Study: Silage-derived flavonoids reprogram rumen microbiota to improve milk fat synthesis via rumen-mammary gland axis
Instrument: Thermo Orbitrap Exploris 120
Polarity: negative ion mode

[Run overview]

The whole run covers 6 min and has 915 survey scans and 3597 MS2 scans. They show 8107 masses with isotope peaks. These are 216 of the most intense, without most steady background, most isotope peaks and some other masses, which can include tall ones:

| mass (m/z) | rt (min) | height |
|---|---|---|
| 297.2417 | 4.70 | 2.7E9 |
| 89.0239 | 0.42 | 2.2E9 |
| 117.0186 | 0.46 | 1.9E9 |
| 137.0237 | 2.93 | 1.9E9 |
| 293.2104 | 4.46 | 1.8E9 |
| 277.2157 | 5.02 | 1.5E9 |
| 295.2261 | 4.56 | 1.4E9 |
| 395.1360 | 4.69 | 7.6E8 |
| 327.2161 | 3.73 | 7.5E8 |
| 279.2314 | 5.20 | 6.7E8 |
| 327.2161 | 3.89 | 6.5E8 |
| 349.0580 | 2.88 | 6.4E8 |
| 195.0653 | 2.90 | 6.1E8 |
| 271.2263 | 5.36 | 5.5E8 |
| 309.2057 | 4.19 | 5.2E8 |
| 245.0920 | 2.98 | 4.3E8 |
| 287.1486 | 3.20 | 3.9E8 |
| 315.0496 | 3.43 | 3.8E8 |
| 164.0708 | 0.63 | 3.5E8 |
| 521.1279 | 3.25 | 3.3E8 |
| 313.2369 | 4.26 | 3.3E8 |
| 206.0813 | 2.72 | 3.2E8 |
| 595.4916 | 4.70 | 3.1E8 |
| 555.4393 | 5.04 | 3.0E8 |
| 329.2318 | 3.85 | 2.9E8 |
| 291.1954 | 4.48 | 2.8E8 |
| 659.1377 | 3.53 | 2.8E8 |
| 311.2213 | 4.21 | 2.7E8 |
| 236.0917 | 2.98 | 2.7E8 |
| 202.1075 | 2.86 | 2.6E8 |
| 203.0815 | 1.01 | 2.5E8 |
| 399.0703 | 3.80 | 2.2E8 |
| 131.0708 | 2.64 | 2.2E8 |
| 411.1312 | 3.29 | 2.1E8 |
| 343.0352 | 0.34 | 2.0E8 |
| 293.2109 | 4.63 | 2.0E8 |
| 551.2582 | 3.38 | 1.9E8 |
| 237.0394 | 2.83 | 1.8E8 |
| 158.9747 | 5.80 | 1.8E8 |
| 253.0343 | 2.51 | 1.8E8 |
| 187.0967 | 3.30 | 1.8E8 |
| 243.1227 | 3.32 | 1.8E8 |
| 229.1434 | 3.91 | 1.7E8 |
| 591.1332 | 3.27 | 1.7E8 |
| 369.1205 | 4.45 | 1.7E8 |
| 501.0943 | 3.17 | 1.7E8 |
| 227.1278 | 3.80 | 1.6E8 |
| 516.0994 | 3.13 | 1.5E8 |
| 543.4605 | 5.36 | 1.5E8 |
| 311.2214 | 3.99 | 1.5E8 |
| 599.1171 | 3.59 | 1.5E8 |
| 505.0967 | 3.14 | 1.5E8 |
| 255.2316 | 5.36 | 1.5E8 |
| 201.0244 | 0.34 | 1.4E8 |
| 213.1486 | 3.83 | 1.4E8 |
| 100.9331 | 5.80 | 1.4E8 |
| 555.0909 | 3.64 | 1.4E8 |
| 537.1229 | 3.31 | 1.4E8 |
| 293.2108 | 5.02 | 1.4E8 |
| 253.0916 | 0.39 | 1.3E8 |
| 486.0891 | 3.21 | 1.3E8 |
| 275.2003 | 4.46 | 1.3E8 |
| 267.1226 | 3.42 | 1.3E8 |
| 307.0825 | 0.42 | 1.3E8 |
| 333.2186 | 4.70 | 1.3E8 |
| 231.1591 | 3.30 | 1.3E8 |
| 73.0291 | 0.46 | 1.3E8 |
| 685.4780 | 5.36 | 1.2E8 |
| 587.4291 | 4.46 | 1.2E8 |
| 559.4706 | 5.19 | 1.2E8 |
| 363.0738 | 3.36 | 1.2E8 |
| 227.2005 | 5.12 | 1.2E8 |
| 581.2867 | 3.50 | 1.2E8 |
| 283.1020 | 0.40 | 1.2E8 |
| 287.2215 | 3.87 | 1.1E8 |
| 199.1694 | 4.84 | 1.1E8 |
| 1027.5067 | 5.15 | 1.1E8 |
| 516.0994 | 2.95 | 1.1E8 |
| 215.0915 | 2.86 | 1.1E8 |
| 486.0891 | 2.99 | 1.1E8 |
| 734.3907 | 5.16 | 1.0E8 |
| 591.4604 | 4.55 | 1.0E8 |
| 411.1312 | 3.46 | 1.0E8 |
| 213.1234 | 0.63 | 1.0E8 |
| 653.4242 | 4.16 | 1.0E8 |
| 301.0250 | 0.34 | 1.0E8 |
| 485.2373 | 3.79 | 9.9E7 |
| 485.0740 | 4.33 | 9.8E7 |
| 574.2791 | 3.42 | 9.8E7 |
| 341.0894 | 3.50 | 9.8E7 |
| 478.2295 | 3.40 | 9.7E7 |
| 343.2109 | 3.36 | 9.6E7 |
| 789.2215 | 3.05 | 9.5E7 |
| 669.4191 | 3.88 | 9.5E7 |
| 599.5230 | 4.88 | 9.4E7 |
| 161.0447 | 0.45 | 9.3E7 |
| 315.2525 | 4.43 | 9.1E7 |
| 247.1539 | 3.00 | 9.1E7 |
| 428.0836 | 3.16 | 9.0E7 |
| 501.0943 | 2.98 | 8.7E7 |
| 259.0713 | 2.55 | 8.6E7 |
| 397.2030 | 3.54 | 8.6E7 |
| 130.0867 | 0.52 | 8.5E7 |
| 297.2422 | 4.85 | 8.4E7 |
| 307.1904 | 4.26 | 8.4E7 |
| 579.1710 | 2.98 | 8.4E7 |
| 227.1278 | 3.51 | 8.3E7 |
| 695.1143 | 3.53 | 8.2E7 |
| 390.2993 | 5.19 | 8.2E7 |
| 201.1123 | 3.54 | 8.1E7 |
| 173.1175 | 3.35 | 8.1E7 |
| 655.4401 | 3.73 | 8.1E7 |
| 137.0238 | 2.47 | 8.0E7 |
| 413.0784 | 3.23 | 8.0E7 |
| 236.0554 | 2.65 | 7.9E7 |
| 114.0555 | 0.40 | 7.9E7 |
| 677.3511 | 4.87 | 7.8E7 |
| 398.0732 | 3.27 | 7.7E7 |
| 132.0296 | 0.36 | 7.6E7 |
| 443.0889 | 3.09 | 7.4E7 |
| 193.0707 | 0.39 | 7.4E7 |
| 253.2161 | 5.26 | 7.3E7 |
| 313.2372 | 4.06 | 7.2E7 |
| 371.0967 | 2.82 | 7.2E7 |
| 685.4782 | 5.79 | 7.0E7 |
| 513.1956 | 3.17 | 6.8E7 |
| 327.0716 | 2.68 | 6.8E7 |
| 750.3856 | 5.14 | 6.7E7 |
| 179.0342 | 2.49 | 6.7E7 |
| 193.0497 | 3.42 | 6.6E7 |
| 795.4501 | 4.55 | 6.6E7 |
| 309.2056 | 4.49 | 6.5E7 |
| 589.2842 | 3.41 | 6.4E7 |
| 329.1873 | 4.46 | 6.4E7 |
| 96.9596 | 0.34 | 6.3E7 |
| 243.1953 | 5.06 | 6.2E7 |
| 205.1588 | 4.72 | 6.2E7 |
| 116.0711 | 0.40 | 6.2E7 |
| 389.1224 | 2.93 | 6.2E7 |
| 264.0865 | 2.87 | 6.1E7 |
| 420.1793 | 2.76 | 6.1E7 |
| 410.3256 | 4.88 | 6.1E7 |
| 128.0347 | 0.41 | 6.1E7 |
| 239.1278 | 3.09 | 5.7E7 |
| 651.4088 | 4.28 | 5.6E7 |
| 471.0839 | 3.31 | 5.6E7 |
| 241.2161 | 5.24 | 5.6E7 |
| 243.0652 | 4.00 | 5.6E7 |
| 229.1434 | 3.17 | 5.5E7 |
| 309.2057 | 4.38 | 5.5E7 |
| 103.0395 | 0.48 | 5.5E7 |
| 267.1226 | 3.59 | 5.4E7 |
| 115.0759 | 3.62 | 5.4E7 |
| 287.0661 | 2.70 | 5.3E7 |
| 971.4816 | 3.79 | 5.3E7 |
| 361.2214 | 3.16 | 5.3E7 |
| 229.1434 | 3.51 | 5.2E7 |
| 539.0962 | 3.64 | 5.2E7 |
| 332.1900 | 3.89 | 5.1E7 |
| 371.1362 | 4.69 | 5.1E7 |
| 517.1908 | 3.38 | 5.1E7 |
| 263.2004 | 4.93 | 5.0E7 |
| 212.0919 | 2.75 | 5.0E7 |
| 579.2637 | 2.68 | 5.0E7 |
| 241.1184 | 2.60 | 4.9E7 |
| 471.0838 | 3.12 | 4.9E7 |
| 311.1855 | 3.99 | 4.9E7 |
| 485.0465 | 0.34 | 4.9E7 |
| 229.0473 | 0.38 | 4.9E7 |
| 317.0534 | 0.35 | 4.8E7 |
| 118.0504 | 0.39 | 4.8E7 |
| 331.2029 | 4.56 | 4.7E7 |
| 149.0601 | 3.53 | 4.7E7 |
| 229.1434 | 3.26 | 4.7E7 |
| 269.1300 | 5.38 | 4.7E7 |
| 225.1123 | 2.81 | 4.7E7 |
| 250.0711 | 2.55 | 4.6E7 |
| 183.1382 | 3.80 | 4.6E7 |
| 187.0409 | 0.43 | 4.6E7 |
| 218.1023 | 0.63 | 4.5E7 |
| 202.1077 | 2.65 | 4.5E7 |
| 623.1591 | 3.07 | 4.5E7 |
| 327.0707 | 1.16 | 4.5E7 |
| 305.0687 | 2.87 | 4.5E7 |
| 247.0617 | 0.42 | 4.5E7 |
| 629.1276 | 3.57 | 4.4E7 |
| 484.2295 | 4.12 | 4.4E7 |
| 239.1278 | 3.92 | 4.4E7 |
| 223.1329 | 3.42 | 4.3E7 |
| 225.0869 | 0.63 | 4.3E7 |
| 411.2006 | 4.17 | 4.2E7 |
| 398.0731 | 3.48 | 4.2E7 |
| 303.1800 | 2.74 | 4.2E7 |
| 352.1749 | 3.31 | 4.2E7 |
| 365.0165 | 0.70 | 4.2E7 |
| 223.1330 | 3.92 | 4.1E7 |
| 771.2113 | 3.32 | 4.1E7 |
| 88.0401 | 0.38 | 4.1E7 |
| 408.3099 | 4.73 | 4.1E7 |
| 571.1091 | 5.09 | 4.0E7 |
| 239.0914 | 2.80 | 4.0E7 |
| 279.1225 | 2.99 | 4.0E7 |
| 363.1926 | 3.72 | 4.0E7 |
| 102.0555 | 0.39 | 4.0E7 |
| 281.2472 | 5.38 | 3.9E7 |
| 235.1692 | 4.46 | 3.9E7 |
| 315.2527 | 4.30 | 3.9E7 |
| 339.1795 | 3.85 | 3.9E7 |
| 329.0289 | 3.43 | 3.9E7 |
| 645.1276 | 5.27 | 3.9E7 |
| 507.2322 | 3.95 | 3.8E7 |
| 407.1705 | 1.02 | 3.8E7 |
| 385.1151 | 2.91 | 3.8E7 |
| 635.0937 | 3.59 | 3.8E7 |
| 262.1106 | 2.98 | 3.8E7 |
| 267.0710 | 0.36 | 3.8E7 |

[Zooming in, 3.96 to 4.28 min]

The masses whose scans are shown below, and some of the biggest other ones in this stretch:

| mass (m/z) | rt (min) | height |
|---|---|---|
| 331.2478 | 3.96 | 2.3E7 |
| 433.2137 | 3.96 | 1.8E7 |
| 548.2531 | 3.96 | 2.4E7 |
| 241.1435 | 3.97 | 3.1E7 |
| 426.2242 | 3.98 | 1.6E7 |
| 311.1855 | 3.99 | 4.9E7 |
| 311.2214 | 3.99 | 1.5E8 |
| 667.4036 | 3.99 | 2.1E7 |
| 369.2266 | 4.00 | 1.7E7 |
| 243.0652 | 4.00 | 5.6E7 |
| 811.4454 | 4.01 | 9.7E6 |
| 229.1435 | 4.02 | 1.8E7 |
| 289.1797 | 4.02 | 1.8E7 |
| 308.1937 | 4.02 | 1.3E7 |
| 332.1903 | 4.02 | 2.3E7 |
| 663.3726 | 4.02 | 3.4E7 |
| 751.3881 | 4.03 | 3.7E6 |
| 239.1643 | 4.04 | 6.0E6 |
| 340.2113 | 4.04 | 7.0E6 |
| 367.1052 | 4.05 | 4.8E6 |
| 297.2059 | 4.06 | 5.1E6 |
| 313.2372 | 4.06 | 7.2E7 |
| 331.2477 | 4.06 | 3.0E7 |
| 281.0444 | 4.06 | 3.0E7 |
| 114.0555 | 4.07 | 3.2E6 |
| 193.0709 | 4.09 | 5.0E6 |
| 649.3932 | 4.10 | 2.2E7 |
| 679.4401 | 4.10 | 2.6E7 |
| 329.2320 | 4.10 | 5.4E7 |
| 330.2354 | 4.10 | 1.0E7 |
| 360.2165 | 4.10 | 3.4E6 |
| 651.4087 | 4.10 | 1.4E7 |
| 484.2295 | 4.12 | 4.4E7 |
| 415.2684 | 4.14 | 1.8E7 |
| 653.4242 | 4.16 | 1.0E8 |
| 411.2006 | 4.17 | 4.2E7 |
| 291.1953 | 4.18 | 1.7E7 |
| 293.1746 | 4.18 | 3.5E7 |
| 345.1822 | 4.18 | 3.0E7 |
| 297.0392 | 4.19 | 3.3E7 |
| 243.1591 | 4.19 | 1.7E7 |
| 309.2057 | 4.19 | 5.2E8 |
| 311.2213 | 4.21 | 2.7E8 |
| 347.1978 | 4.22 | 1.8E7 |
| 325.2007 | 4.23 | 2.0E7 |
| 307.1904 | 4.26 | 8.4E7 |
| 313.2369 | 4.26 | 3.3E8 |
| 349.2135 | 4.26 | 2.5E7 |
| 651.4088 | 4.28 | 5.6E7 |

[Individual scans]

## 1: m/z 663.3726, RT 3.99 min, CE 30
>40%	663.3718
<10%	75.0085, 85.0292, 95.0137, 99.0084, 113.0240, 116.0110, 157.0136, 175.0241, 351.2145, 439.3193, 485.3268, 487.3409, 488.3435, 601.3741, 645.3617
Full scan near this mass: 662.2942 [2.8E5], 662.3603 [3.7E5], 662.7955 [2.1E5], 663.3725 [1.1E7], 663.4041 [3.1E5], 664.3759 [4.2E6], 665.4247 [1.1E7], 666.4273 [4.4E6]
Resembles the [M-H]- spectrum of Olean-12-en-28-oic acid, 3-(beta-D-glucopyranuronosyloxy)-23-hydroxy-, (3beta,5xi,9xi,18xi)- (CC1(C)CCC2(C(=O)O)CCC3(C)C(=CCC4C5(C)CCC(OC6OC(C(=O)O)C(O)C(O)C6O)C(C)(CO)C5CCC43C)C2C1, m/z 647.3801); the precursor differs by +O. (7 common, 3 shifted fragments) Ion C36H55O11-, neutral C36H56O11. Reads as an extra oxygen (hydroxylated or oxidized form). Treat the relationship as a lead only.
Peaks: m/z 75.0085 C2H3O3-; m/z 85.0292 C4H5O2-; m/z 99.0084 C4H3O3-; m/z 113.0240 C5H5O3-; m/z 157.0136 C6H5O5-; m/z 175.0241 C6H7O6-; m/z 439.3193 C29H43O3-; m/z 487.3409 C30H47O5-; m/z 663.3718 C36H55O11- precursor

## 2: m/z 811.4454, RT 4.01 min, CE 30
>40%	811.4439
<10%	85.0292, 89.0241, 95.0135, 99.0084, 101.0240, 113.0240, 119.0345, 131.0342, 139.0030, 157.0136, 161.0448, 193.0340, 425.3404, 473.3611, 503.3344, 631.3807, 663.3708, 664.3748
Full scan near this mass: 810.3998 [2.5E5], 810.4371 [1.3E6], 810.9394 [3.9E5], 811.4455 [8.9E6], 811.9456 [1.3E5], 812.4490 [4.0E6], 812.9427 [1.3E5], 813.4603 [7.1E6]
Ion formula C42H67O15-; adduct and structure open.
Peaks: m/z 85.0292 C4H5O2-; m/z 89.0241 C3H5O3-; m/z 95.0135 C5H3O2-; m/z 99.0084 C4H3O3-; m/z 101.0240 C4H5O3-; m/z 113.0240 C5H5O3-; m/z 119.0345 C4H7O4-; m/z 131.0342 C5H7O4-; m/z 157.0136 C6H5O5-; m/z 161.0448 C6H9O5-; m/z 193.0340 C6H9O7-; m/z 425.3404 C29H45O2-; m/z 473.3611 C30H49O4-; m/z 503.3344 C30H47O6-; m/z 631.3807 C36H55O9-; m/z 663.3708 C36H55O11-; m/z 811.4439 C42H67O15- precursor

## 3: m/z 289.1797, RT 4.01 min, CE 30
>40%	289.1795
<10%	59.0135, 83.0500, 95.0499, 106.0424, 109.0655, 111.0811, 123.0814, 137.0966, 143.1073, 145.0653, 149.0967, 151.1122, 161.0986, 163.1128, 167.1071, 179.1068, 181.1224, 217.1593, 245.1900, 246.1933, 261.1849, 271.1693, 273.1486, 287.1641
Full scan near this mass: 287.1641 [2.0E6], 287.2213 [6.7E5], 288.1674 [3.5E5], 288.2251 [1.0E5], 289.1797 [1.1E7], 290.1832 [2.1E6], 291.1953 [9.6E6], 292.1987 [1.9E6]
Ion formula C18H25O3-; adduct and structure open.
Peaks: m/z 59.0135 C2H3O2-; m/z 83.0500 C5H7O-; m/z 95.0499 C6H7O-; m/z 109.0655 C7H9O-; m/z 111.0811 C7H11O-; m/z 123.0814 C8H11O-; m/z 137.0966 C9H13O-; m/z 143.1073 C8H15O2-; m/z 145.0653 C10H9O-; m/z 149.0967 C10H13O-; m/z 151.1122 C10H15O-; m/z 163.1128 C11H15O-; m/z 167.1071 C10H15O2-; m/z 179.1068 C11H15O2-; m/z 181.1224 C11H17O2-; m/z 217.1593 C15H21O- (loss of C3H4O2); m/z 245.1900 C17H25O- (loss of CO2); m/z 261.1849 C17H25O2- (loss of CO); m/z 271.1693 C18H23O2- (loss of H2O); m/z 273.1486 C17H21O3- (loss of CH4); m/z 289.1795 C18H25O3- precursor

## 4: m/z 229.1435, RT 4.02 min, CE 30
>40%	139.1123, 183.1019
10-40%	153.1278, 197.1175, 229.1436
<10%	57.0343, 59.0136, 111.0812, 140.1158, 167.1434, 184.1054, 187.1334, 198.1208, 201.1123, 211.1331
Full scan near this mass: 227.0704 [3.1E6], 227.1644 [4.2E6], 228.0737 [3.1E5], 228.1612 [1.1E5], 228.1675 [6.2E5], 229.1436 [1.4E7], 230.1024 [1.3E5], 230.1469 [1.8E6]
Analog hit: Sebacic acid | O=C(O)CCCCCCCCC(=O)O | [M-H]- | delta +28.0313 | +C2H4. 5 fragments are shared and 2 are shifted. That gives C12H22O4 ([M-H]-). Treat the relationship as a lead only.
Peaks: m/z 57.0343 C3H5O-; m/z 111.0812 C7H11O-; m/z 139.1123 C9H15O- (loss of C3H6O3); m/z 167.1434 C11H19O- (loss of CH2O3); m/z 183.1019 C10H15O3- (loss of C2H6O); m/z 201.1123 C10H17O4- (loss of C2H4); m/z 211.1331 C12H19O3- (loss of H2O); m/z 229.1436 C12H21O4- precursor

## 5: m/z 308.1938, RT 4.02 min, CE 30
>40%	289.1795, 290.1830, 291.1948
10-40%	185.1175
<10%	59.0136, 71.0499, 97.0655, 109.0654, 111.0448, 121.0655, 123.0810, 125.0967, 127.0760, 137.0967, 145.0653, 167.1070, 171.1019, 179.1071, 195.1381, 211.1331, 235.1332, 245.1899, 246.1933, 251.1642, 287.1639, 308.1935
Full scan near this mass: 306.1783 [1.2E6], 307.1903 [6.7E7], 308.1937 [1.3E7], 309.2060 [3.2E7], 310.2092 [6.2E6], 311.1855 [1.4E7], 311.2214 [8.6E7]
Low-mass fragments fit 171.1019 C9H15O3-, 123.0810 C8H11O-, 109.0654 C7H9O-, 71.0499 C4H7O-.

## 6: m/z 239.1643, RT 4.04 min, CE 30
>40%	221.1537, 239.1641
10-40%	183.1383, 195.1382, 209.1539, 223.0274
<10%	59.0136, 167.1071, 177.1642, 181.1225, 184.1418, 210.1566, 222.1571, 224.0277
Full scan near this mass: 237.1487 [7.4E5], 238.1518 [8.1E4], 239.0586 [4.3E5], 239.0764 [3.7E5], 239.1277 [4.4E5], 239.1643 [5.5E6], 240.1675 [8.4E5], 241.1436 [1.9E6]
Ion formula C14H23O3-; adduct and structure open.
Peaks: m/z 59.0136 C2H3O2-; m/z 181.1225 C11H17O2- (loss of C3H6O); m/z 183.1383 C11H19O2- (loss of C3H4O); m/z 195.1382 C12H19O2- (loss of C2H4O); m/z 209.1539 C13H21O2- (loss of CH2O); m/z 221.1537 C14H21O2- (loss of H2O); m/z 239.1641 C14H23O3- precursor

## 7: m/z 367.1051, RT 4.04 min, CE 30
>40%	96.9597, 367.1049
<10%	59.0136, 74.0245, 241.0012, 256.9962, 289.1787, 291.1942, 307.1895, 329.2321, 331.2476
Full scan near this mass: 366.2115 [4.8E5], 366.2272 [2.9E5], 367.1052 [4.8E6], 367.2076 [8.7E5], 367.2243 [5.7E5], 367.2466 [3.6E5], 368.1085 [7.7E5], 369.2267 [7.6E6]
Ion C14H23O9S-, likely [M-H]- of C14H24O9S; structure open.
Peaks: m/z 59.0136 C2H3O2-; m/z 96.9597 HO4S-; m/z 256.9962 C6H9O9S-; m/z 367.1049 C14H23O9S- precursor

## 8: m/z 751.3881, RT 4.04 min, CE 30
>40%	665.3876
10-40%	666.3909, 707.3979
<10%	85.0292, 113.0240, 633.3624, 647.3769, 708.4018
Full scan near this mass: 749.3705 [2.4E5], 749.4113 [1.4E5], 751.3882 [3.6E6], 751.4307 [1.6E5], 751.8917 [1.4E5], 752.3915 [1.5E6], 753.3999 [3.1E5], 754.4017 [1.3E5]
Ion C39H59O14-, likely [M-H]- of C39H60O14; structure open.
Peaks: m/z 85.0292 C4H5O2-; m/z 113.0240 C5H5O3-; m/z 647.3769 C36H55O10-; m/z 665.3876 C36H57O11- (loss of C3H2O3); m/z 707.3979 C38H59O12- (loss of CO2)

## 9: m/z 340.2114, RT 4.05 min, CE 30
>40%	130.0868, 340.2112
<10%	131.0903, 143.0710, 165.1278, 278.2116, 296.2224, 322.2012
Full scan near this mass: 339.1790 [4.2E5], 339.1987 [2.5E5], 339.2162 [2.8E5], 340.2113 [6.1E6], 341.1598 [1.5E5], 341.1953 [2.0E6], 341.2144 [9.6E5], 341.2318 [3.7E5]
Ion C18H30NO5-, likely [M-H]- of C18H31NO5; structure open. Class: Carboxylic acids and derivatives.
Peaks: m/z 130.0868 C6H12NO2-; m/z 165.1278 C11H17O-; m/z 278.2116 C17H28NO2- (loss of CH2O3); m/z 322.2012 C18H28NO4- (loss of H2O); m/z 340.2112 C18H30NO5- precursor

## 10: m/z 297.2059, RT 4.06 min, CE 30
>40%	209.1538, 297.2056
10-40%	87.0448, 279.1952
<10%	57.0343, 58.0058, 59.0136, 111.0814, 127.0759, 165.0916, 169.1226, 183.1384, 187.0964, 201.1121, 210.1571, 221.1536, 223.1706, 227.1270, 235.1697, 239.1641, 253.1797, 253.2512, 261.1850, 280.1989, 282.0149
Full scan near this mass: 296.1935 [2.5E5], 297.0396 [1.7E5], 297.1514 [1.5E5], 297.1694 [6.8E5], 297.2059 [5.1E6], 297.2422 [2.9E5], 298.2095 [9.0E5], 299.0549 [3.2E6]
Ion formula C17H29O4-; adduct and structure open.
Peaks: m/z 57.0343 C3H5O-; m/z 59.0136 C2H3O2-; m/z 87.0448 C4H7O2-; m/z 165.0916 C10H13O2-; m/z 169.1226 C10H17O2-; m/z 183.1384 C11H19O2-; m/z 209.1538 C13H21O2- (loss of C4H8O2); m/z 221.1536 C14H21O2- (loss of C3H8O2); m/z 253.1797 C15H25O3- (loss of C2H4O); m/z 261.1850 C17H25O2- (loss of 2 H2O); m/z 279.1952 C17H27O3- (loss of H2O); m/z 297.2056 C17H29O4- precursor

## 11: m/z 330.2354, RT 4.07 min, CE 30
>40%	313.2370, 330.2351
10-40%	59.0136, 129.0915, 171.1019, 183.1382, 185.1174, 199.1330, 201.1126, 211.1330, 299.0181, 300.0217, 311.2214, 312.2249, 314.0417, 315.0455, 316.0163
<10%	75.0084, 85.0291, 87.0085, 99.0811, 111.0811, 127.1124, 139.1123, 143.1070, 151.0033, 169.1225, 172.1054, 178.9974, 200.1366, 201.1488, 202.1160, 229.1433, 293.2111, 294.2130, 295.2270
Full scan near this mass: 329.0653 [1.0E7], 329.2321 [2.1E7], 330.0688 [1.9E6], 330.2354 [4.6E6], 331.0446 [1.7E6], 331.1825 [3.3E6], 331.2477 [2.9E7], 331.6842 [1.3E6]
Ion C18H33O5-, likely [M-H]- of C18H34O5; structure open. The selected precursor is its M+1 isotope peak.

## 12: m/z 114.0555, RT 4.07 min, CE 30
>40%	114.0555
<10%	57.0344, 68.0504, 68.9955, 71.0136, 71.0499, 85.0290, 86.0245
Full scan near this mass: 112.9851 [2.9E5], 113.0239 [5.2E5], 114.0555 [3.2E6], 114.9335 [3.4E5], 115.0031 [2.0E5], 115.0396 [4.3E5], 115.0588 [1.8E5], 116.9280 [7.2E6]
Ion formula C5H8NO2-; adduct and structure open. Class: Carboxylic acids and derivatives.
Peaks: m/z 57.0344 C3H5O- (loss of C2H3NO); m/z 68.0504 C4H6N- (loss of CH2O2); m/z 71.0136 C3H3O2- (loss of C2H5N); m/z 71.0499 C4H7O- (loss of HNCO); m/z 85.0290 C4H5O2- (loss of CH3N); m/z 86.0245 C3H4NO2- (loss of C2H4); m/z 114.0555 C5H8NO2- precursor

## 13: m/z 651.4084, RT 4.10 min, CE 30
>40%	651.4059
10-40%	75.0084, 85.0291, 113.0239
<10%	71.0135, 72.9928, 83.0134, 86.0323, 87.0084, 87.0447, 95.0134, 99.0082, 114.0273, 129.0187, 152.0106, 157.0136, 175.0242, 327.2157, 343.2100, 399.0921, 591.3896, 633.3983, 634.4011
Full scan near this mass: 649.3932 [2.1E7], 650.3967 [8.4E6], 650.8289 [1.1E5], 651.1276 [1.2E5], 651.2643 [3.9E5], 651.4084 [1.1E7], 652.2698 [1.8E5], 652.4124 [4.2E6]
Ion C36H59O10-, likely [M-H]- of C36H60O10; structure open.
Peaks: m/z 71.0135 C3H3O2-; m/z 72.9928 C2HO3-; m/z 75.0084 C2H3O3-; m/z 83.0134 C4H3O2-; m/z 85.0291 C4H5O2-; m/z 87.0084 C3H3O3-; m/z 87.0447 C4H7O2-; m/z 95.0134 C5H3O2-; m/z 99.0082 C4H3O3-; m/z 113.0239 C5H5O3-; m/z 129.0187 C5H5O4-; m/z 157.0136 C6H5O5-; m/z 175.0242 C6H7O6-; m/z 327.2157 C18H31O5-; m/z 591.3896 C34H55O8- (loss of C2H4O2); m/z 633.3983 C36H57O9- (loss of H2O); m/z 651.4059 C36H59O10- precursor

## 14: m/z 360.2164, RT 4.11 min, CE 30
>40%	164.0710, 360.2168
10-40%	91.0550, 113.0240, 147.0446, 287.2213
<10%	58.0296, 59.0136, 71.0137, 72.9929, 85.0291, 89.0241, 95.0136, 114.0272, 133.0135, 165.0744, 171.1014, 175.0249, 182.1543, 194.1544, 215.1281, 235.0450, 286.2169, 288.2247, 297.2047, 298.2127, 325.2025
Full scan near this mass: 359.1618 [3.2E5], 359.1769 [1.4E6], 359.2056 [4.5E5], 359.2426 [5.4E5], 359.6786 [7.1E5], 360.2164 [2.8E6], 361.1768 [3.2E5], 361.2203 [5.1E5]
Ion C21H30NO4-, likely [M-H]- of C21H31NO4; structure open.
Peaks: m/z 58.0296 C2H4NO-; m/z 59.0136 C2H3O2-; m/z 85.0291 C4H5O2-; m/z 89.0241 C3H5O3-; m/z 91.0550 C7H7-; m/z 113.0240 C5H5O3-; m/z 147.0446 C9H7O2-; m/z 164.0710 C9H10NO2-; m/z 182.1543 C11H20NO-; m/z 194.1544 C12H20NO-; m/z 286.2169 C19H28NO- (loss of C2H2O3); m/z 360.2168 C21H30NO4- precursor

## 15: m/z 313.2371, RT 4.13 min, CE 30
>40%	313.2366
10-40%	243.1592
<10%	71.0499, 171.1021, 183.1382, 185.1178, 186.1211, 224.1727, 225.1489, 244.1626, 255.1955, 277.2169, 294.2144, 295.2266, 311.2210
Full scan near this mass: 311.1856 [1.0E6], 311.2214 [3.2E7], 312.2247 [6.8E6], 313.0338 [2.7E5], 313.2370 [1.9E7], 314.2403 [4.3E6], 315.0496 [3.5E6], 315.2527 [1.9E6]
Ion formula C18H33O4-; adduct and structure open.
Peaks: m/z 71.0499 C4H7O-; m/z 171.1021 C9H15O3-; m/z 183.1382 C11H19O2-; m/z 185.1178 C10H17O3-; m/z 225.1489 C13H21O3- (loss of C5H12O); m/z 243.1592 C13H23O4- (loss of C5H10); m/z 255.1955 C15H27O3- (loss of C3H6O); m/z 295.2266 C18H31O3- (loss of H2O); m/z 313.2366 C18H33O4- precursor

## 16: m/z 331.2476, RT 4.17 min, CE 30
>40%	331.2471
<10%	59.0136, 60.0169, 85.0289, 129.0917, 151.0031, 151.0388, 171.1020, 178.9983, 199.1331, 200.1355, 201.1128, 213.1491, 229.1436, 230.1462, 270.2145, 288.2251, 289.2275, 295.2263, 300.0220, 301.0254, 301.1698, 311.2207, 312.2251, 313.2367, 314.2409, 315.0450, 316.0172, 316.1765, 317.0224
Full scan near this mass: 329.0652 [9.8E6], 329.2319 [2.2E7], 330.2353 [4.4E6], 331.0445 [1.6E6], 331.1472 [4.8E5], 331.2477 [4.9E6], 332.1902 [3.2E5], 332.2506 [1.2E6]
Ion formula C18H35O5-; adduct and structure open.

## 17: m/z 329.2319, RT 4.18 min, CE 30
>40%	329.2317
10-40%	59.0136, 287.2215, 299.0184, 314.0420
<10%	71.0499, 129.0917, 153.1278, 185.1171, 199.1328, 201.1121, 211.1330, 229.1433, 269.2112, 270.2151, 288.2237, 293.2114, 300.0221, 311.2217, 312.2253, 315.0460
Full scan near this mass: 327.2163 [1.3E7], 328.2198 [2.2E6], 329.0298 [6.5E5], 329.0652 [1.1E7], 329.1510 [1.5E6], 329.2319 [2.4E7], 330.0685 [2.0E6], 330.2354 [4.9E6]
Ion formula C18H33O5-; adduct and structure open.
Peaks: m/z 59.0136 C2H3O2-; m/z 129.0917 C7H13O2-; m/z 153.1278 C10H17O-; m/z 185.1171 C10H17O3-; m/z 199.1328 C11H19O3-; m/z 229.1433 C12H21O4-; m/z 269.2112 C16H29O3- (loss of C2H4O2); m/z 287.2215 C16H31O4- (loss of C2H2O); m/z 311.2217 C18H31O4- (loss of H2O); m/z 329.2317 C18H33O5- precursor

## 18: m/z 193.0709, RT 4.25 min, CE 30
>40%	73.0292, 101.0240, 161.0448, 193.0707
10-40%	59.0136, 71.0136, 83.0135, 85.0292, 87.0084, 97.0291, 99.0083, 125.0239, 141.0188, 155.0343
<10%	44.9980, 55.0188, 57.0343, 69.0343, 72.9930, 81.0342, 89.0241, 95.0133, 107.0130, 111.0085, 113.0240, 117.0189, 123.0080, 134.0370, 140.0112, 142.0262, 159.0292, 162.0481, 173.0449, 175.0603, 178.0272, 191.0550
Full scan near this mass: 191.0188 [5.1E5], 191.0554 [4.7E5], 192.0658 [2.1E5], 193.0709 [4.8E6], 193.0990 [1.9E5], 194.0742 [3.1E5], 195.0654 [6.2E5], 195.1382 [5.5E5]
C7H14O6, [M-H]-: Quebrachitol or an isomer (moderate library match). COC1C(O)C(O)C(O)C(O)C1O.
Peaks: m/z 55.0188 C3H3O-; m/z 57.0343 C3H5O-; m/z 59.0136 C2H3O2-; m/z 69.0343 C4H5O-; m/z 71.0136 C3H3O2-; m/z 72.9930 C2HO3-; m/z 73.0292 C3H5O2-; m/z 81.0342 C5H5O-; m/z 83.0135 C4H3O2-; m/z 85.0292 C4H5O2-; m/z 87.0084 C3H3O3-; m/z 95.0133 C5H3O2-; m/z 97.0291 C5H5O2-; m/z 99.0083 C4H3O3-; m/z 101.0240 C4H5O3- (loss of C3H8O3); m/z 111.0085 C5H3O3-; m/z 113.0240 C5H5O3-; m/z 125.0239 C6H5O3-; m/z 141.0188 C6H5O4-; m/z 159.0292 C6H7O5-; m/z 161.0448 C6H9O5- (loss of CH4O); m/z 175.0603 C7H11O5- (loss of H2O); m/z 193.0707 C7H13O6- precursor

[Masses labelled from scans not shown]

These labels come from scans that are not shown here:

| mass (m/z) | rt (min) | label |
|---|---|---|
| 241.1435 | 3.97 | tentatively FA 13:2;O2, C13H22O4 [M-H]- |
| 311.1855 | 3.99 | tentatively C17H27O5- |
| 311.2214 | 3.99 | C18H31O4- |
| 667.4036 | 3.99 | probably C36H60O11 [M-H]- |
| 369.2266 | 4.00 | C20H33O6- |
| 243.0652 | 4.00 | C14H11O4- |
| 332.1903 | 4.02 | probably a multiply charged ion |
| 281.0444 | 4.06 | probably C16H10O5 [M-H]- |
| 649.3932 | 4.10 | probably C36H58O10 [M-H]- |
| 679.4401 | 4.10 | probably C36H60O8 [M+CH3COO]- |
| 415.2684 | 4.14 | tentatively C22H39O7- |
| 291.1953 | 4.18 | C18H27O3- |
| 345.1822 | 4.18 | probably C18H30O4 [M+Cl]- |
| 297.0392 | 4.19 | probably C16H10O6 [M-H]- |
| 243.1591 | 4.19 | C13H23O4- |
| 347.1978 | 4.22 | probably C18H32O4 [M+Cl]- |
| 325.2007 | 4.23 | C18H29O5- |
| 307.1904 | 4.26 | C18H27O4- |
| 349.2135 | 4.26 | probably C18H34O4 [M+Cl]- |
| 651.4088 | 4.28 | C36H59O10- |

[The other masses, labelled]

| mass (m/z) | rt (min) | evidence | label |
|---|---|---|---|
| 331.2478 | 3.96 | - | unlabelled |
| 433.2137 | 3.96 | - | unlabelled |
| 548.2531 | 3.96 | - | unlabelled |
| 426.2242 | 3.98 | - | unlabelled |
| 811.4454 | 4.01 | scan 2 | C42H67O15- |
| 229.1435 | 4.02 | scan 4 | probably C12H22O4 [M-H]- |
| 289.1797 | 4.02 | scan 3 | C18H25O3- |
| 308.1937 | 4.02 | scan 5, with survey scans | probably an isotope peak of 307.1903 |
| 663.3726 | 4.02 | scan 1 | probably C36H56O11 [M-H]- |
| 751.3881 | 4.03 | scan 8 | probably C39H60O14 [M-H]- |
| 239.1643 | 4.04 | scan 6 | C14H23O3- |
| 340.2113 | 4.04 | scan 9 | probably C18H31NO5 [M-H]- |
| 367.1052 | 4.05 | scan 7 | probably C14H24O9S [M-H]- |
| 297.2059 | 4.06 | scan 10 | C17H29O4- |
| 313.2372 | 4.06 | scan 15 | C18H33O4- |
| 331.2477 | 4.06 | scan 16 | probably C18H35O5- |
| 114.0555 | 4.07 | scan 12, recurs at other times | C5H8NO2- (perhaps background, or a peak's tail) |
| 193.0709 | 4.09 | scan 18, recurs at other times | tentatively Quebrachitol or an isomer, C7H14O6 [M-H]- (perhaps background, or a peak's tail) |
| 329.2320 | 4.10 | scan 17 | C18H33O5- |
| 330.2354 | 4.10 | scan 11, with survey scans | probably an isotope peak of 329.2320 |
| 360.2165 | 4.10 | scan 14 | probably C21H31NO4 [M-H]- |
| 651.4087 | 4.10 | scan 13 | probably C36H60O10 [M-H]- |
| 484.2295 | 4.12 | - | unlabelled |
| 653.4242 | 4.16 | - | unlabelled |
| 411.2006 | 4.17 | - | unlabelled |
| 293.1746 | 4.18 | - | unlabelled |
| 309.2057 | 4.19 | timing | probably [M-H]- of the molecule that gives 345.1822 (C18H30O4) |
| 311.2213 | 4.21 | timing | probably [M-H]- of the molecule that gives 347.1978 (C18H32O4) |
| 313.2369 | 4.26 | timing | probably [M-H]- of the molecule that gives 349.2135 (C18H34O4) |

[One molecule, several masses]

- At 4.18 min, 2 masses probably come from one molecule, C18H30O4: 345.1822 [M+Cl]- and 309.2057 [M-H]-.
- At 4.22 min, 2 masses probably come from one molecule, C18H32O4: 347.1978 [M+Cl]- and 311.2213 [M-H]-.
- At 4.26 min, 2 masses probably come from one molecule, C18H34O4: 349.2135 [M+Cl]- and 313.2369 [M-H]-.